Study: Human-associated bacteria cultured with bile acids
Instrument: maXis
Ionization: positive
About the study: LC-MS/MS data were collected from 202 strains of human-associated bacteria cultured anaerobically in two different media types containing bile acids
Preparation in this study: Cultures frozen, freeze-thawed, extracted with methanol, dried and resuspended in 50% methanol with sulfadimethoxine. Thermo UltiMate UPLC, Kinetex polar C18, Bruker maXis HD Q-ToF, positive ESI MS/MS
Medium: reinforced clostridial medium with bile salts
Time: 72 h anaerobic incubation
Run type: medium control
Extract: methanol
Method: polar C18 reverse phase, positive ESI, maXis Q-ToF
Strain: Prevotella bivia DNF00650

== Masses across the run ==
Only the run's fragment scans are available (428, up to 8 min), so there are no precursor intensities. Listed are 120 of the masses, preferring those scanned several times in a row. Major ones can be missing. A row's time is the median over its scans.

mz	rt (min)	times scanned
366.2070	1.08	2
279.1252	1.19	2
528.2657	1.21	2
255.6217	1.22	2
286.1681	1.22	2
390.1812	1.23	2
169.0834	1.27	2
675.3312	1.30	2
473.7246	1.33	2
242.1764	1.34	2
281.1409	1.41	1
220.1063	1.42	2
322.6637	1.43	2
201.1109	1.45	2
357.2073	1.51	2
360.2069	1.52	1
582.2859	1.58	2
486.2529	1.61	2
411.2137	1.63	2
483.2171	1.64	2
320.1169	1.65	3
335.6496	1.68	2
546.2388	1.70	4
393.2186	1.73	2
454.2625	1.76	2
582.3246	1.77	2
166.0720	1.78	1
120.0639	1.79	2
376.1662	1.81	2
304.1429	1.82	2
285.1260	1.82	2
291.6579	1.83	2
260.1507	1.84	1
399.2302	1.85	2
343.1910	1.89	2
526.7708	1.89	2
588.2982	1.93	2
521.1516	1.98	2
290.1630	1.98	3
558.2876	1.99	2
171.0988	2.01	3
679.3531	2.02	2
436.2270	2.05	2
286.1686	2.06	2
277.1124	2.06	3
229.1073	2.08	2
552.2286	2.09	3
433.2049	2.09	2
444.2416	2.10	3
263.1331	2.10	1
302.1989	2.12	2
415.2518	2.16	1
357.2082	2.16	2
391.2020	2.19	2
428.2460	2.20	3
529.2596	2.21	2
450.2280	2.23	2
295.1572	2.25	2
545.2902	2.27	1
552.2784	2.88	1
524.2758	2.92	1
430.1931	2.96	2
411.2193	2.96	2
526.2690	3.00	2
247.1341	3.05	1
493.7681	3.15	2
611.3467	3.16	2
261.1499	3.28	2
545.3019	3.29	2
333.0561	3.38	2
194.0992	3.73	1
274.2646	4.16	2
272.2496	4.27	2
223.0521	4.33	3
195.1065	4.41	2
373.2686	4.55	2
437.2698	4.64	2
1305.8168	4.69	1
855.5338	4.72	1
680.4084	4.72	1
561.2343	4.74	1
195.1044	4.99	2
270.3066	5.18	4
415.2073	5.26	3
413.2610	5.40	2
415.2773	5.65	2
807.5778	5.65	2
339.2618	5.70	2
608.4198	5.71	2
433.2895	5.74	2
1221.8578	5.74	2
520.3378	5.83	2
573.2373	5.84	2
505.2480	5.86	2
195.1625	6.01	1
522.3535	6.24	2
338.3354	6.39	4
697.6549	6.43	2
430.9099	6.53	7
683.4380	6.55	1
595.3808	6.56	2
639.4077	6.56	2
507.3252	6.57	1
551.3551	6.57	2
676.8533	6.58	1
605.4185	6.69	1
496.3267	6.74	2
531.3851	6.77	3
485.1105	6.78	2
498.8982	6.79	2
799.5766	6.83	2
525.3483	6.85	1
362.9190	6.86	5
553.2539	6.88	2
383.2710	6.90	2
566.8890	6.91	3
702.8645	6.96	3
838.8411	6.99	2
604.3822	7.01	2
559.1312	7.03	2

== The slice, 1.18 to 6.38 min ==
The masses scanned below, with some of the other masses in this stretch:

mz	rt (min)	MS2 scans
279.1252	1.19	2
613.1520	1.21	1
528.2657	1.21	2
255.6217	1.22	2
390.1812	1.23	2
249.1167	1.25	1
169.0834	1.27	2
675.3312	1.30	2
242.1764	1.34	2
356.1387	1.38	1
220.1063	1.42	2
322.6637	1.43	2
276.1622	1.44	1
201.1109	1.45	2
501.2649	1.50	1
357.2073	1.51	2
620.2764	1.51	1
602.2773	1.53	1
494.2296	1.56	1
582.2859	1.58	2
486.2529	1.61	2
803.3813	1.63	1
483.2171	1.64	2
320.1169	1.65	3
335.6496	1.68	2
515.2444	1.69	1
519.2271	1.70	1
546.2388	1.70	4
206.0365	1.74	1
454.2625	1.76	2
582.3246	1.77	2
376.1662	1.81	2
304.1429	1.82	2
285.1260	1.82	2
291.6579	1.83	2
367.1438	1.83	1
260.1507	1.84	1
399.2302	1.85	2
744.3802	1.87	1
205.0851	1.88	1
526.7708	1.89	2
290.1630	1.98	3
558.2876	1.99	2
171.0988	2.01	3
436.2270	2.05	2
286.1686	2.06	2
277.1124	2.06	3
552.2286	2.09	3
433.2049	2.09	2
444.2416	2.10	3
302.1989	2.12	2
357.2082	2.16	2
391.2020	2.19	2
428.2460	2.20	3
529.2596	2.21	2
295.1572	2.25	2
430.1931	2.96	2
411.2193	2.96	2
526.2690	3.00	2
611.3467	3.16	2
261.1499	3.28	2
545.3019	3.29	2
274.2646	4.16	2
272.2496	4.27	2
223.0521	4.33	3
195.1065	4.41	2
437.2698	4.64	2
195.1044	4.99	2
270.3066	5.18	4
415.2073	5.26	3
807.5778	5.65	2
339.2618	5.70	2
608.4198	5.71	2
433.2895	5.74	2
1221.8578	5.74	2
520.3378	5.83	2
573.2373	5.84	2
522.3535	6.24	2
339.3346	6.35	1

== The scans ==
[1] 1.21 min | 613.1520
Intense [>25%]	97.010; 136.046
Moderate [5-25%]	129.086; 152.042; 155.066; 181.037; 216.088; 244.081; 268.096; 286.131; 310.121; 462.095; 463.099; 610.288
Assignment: Ion formula probably C20H26N10O11P+. A better scan would help confirm this.
Peak formulas, by exact mass: 155.066 C3H11N2O5+; 181.037 C4H10N2O4P+
Possible structures for C20H25N10O11P [M+H]+ (probability): Nc1nc2c(ncn2C2OC(COP(=O)(O)OC3C(CO)OC(n4cnc5c(N)ncnc54)C3O)C(O)C2O)c(=O)[nH]1 (0.13); Nc1nc2c(ncn2C2OC(CO)C(O)C2OP(=O)(O)OCC2OC(n3cnc4c(N)ncnc43)C(O)C2O)c(=O)[nH]1 (0.09); Nc1nc2c(ncn2C2OC(CO)C(OP(=O)(O)OCC3OC(n4cnc5c(N)ncnc54)C(O)C3O)C2O)c(=O)[nH]1 (0.05); COC1OC(n2cnc3c(=O)[nH]c(N)nc32)C(O)C1OP(=O)(O)OCC1OC(n2cnc3c(N)ncnc32)C(O)C1O (0.03); none of these (0.70)

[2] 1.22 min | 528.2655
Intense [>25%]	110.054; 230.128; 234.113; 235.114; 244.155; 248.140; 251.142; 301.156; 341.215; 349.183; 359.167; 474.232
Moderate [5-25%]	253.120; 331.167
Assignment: Likely formula C23H37N5O9 ([M+H]+, ion C23H38N5O9+). A better scan would help confirm this.
Peak formulas, by exact mass: 230.128 C13H16N3O+; 234.113 C13H16NO3+; 248.140 C13H18N3O2+; 253.120 C15H15N3O+•; 301.156 C17H21N2O3+; 359.167 C15H25N3O7+•; 474.232 C20H34N4O9+•
Possible structures for C23H37N5O9 [M+H]+ (probability): CC(C)CC(NCC(=O)C(O)C(O)C(O)CO)C(=O)NC(Cc1cnc[nH]1)C(=O)N1CCCC1C(=O)O (in silico) (0.12); none of these (0.88)

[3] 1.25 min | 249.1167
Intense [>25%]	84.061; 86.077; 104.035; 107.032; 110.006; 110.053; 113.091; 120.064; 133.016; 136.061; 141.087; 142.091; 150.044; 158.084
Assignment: No annotation.

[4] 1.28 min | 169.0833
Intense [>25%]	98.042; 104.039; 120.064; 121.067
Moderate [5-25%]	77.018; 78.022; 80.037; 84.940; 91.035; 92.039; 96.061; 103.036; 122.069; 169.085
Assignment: Ion formula probably C5H9N6O+. Another ion of the same compound would help confirm this. Some main peaks are unassigned, so the spectrum may be mixed.

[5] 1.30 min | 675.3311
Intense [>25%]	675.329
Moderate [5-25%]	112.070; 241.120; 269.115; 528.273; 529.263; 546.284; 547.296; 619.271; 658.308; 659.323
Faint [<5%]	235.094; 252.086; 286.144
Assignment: Likely formula C27H46N8O12 ([M+H]+, ion C27H47N8O12+). A better scan would help confirm this.
Peak formulas, by exact mass: 235.094 C9H11N6O2+; 241.120 C12H13N6+; 252.086 C12H14NO5+; 269.115 C13H13N6O+; 286.144 C17H20NO3+; 528.273 C21H42N3O12+; 619.271 C23H39N8O12+ (C4H8 lost); 658.308 C27H44N7O12+ (NH3 lost); 675.329 C27H47N8O12+ (precursor)
Possible structures for C27H46N8O12 [M+H]+ (probability): CC(C)CC(NC(=O)C(CCC(=O)O)NC(=O)C(N)CCCN=C(N)N)C(=O)NC(CCC(=O)O)C(=O)NC(CCC(=O)O)C(=O)O (0.13); CCC(C)C(NC(=O)C(CCC(=O)O)NC(=O)C(N)CCCNC(=N)N)C(=O)NC(CCC(=O)O)C(=O)NC(CCC(=O)O)C(=O)O (in silico) (0.04); none of these (0.83)

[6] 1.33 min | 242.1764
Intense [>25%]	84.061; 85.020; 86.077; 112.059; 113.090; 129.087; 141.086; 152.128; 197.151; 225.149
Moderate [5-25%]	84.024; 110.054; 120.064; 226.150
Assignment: Ion formula probably C13H24NO3+. Some main peaks are unassigned, so the spectrum may be mixed.

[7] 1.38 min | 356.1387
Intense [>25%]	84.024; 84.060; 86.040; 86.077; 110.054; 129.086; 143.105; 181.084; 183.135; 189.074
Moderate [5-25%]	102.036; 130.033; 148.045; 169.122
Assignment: Unknown.

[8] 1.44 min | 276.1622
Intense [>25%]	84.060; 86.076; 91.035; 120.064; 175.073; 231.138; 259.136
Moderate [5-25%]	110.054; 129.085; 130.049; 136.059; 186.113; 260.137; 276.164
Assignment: Mass differences fit NH3 to 259.136. Small ions: 130.049 C5H8NO3+.

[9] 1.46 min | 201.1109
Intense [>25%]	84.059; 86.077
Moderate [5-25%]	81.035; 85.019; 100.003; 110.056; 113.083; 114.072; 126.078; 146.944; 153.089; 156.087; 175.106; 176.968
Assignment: Mass differences fit C2H5NO2 to 126.078.

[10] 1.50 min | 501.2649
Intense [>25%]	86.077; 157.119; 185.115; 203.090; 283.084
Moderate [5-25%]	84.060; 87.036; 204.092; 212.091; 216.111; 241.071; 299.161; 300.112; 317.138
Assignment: Likely formula C21H36N6O8 ([M+H]+, ion C21H37N6O8+). A better scan would help confirm this.
Peak formulas, by exact mass: 185.115 C6H13N6O+; 212.091 C10H14NO4+; 299.161 C14H23N2O5+

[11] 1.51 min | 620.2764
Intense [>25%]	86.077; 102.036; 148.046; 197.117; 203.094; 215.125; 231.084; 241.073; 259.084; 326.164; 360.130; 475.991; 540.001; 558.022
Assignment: Likely formula C25H41N5O13 ([M+H]+, ion C25H42N5O13+). A better scan would help confirm this.
Peak formulas, by exact mass: 197.117 C11H17O3+; 231.084 C8H13N3O5+•; 241.073 C12H9N4O2+; 326.164 C22H20N3+; 360.130 C15H22NO9+

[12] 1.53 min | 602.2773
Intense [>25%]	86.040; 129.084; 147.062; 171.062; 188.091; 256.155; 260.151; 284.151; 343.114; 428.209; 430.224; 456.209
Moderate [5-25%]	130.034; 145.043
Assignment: Likely formula C24H39N7O11 ([M+H]+, ion C24H40N7O11+). A better scan would help confirm this.
Peak formulas, by exact mass: 188.091 C8H14NO4+; 284.151 C15H18N5O+; 343.114 C14H19N2O8+; 428.209 C13H30N7O9+; 430.224 C13H32N7O9+; 456.209 C19H30N5O8+

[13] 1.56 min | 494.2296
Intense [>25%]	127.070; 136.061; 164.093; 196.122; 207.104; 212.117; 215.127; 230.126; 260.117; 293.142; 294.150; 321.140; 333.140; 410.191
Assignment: Unassigned.

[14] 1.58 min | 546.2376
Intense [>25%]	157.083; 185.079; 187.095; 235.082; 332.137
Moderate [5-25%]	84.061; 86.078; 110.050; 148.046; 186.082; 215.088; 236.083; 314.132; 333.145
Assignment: Ion formula probably C22H36N5O11+. A better scan would help confirm this.
Peak formulas, by exact mass: 185.079 C7H11N3O3+•; 215.088 C5H15N2O7+; 332.137 C17H20N2O5+•; 333.145 C17H21N2O5+

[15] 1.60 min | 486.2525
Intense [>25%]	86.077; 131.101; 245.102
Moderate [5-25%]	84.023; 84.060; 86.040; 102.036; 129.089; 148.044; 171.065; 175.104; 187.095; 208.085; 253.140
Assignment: Ion formula probably C21H36N5O8+. A better scan would help confirm this.

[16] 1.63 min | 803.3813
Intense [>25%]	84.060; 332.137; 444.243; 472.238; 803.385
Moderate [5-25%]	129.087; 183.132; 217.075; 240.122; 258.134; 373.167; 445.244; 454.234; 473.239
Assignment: Unassigned.

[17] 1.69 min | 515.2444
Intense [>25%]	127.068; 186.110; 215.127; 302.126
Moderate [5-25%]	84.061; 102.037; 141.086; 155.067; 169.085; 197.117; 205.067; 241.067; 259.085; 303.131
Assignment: Ion formula probably C21H35N6O9+. A better scan would help confirm this.
Peak formulas, by exact mass: 197.117 C11H17O3+; 215.127 C11H19O4+; 302.126 C16H18N2O4+•

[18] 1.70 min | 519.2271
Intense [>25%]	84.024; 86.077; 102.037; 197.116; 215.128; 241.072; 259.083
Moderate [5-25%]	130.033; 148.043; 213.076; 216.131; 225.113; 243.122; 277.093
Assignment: Ion formula probably C21H35N4O11+. A better scan would help confirm this.
Peak formulas, by exact mass: 215.128 C11H19O4+; 259.083 C12H11N4O3+

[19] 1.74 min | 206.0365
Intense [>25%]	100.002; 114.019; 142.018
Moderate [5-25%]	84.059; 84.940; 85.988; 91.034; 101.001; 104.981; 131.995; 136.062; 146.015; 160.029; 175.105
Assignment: Mass differences fit C2H4O2 to 146.015.

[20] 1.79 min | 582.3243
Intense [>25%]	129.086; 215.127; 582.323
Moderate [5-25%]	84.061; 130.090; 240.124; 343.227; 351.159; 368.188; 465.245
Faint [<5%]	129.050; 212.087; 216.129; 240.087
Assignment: Ion formula probably C26H44N7O8+. A better scan would help confirm this.

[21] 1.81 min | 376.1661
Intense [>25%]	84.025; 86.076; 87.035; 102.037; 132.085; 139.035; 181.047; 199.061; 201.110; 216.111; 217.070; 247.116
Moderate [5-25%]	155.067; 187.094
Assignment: Ion formula probably C19H23FN3O4+. A better scan would help confirm this.

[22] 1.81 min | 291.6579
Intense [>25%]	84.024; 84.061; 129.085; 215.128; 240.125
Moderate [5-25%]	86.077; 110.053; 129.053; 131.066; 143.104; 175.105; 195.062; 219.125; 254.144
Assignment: Unassigned.

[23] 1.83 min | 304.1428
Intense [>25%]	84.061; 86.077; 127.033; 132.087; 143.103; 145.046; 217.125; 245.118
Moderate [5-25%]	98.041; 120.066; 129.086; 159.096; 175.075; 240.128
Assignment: Small ions: 120.066 C4H10NO3+.

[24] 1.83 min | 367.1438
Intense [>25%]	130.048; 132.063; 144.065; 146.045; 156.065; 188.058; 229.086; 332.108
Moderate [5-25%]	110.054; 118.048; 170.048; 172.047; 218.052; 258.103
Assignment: Mass differences fit H2O + NH3 to 332.108. Small ions: 144.065 C6H10NO3+. Formula candidates: C16H23N4O4S+, score 0.15.

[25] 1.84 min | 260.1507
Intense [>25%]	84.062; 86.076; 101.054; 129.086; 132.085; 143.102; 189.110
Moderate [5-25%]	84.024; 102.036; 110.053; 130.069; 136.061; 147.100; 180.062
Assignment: Not annotated.

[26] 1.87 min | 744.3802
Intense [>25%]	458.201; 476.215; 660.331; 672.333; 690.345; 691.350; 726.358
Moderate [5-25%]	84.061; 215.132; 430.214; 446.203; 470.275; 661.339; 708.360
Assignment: Mass differences fit 2 H2O to 708.360, 3 H2O to 690.345.

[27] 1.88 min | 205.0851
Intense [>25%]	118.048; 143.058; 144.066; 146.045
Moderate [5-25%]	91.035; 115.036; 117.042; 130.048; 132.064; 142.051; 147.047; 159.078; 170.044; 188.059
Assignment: Mass differences fit NH3 to 188.059.

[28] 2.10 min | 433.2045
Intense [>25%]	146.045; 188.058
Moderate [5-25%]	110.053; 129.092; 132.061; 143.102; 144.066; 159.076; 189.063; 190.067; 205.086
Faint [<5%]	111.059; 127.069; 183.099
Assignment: Small ions: 159.076 C6H11N2O3+, 144.066 C6H10NO3+, 129.092 C7H13O2+.

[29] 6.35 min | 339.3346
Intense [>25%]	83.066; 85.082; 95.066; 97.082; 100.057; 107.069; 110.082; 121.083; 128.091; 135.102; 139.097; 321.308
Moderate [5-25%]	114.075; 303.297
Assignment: Small ions: 139.097 C6H11N4+, 135.102 C6H15O3+.

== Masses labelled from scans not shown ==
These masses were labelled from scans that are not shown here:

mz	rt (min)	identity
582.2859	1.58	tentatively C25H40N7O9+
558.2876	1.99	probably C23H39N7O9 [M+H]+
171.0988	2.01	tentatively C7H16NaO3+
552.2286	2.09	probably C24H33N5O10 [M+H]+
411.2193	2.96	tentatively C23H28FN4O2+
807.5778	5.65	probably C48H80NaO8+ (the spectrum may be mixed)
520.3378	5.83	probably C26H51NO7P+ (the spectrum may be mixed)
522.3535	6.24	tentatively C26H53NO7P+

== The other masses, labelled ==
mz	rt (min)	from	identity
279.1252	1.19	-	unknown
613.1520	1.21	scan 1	tentatively C20H26N10O11P+
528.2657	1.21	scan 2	probably C23H37N5O9 [M+H]+
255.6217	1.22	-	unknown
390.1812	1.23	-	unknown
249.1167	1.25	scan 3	unknown
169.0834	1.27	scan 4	tentatively C5H9N6O+ (the spectrum may be mixed)
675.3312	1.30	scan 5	probably C27H46N8O12 [M+H]+
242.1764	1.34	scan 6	tentatively C13H24NO3+ (the spectrum may be mixed)
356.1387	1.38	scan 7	unknown
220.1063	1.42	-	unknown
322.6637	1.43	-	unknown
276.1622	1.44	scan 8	unknown
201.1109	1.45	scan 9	unknown
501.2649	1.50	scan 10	probably C21H36N6O8 [M+H]+
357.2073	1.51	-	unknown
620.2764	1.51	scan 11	probably C25H41N5O13 [M+H]+
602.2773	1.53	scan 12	probably C24H39N7O11 [M+H]+
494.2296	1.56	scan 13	unknown
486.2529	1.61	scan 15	tentatively C21H36N5O8+
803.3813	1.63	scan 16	unknown
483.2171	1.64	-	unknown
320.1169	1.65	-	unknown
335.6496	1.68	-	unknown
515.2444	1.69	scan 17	tentatively C21H35N6O9+
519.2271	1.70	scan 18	tentatively C21H35N4O11+
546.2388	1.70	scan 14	tentatively C22H36N5O11+
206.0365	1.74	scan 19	unknown
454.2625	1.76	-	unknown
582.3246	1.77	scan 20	tentatively C26H44N7O8+
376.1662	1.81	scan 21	tentatively C19H23FN3O4+
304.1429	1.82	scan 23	unknown
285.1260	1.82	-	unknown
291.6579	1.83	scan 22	unknown
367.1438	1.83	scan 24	unknown
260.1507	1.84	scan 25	unknown
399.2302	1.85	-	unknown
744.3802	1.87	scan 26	unknown
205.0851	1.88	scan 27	unknown
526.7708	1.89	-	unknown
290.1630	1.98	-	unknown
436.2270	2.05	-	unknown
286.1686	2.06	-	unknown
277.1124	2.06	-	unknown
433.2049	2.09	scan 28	unknown
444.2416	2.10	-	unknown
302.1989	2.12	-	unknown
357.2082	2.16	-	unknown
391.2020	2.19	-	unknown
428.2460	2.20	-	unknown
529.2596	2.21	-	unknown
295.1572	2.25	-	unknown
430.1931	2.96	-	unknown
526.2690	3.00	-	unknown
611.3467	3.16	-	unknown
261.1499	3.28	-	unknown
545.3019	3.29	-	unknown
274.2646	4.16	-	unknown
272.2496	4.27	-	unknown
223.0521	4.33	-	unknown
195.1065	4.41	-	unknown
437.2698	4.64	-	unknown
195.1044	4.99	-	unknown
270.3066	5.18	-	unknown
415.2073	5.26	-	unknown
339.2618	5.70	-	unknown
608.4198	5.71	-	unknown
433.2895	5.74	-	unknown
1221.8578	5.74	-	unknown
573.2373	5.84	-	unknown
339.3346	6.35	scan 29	unknown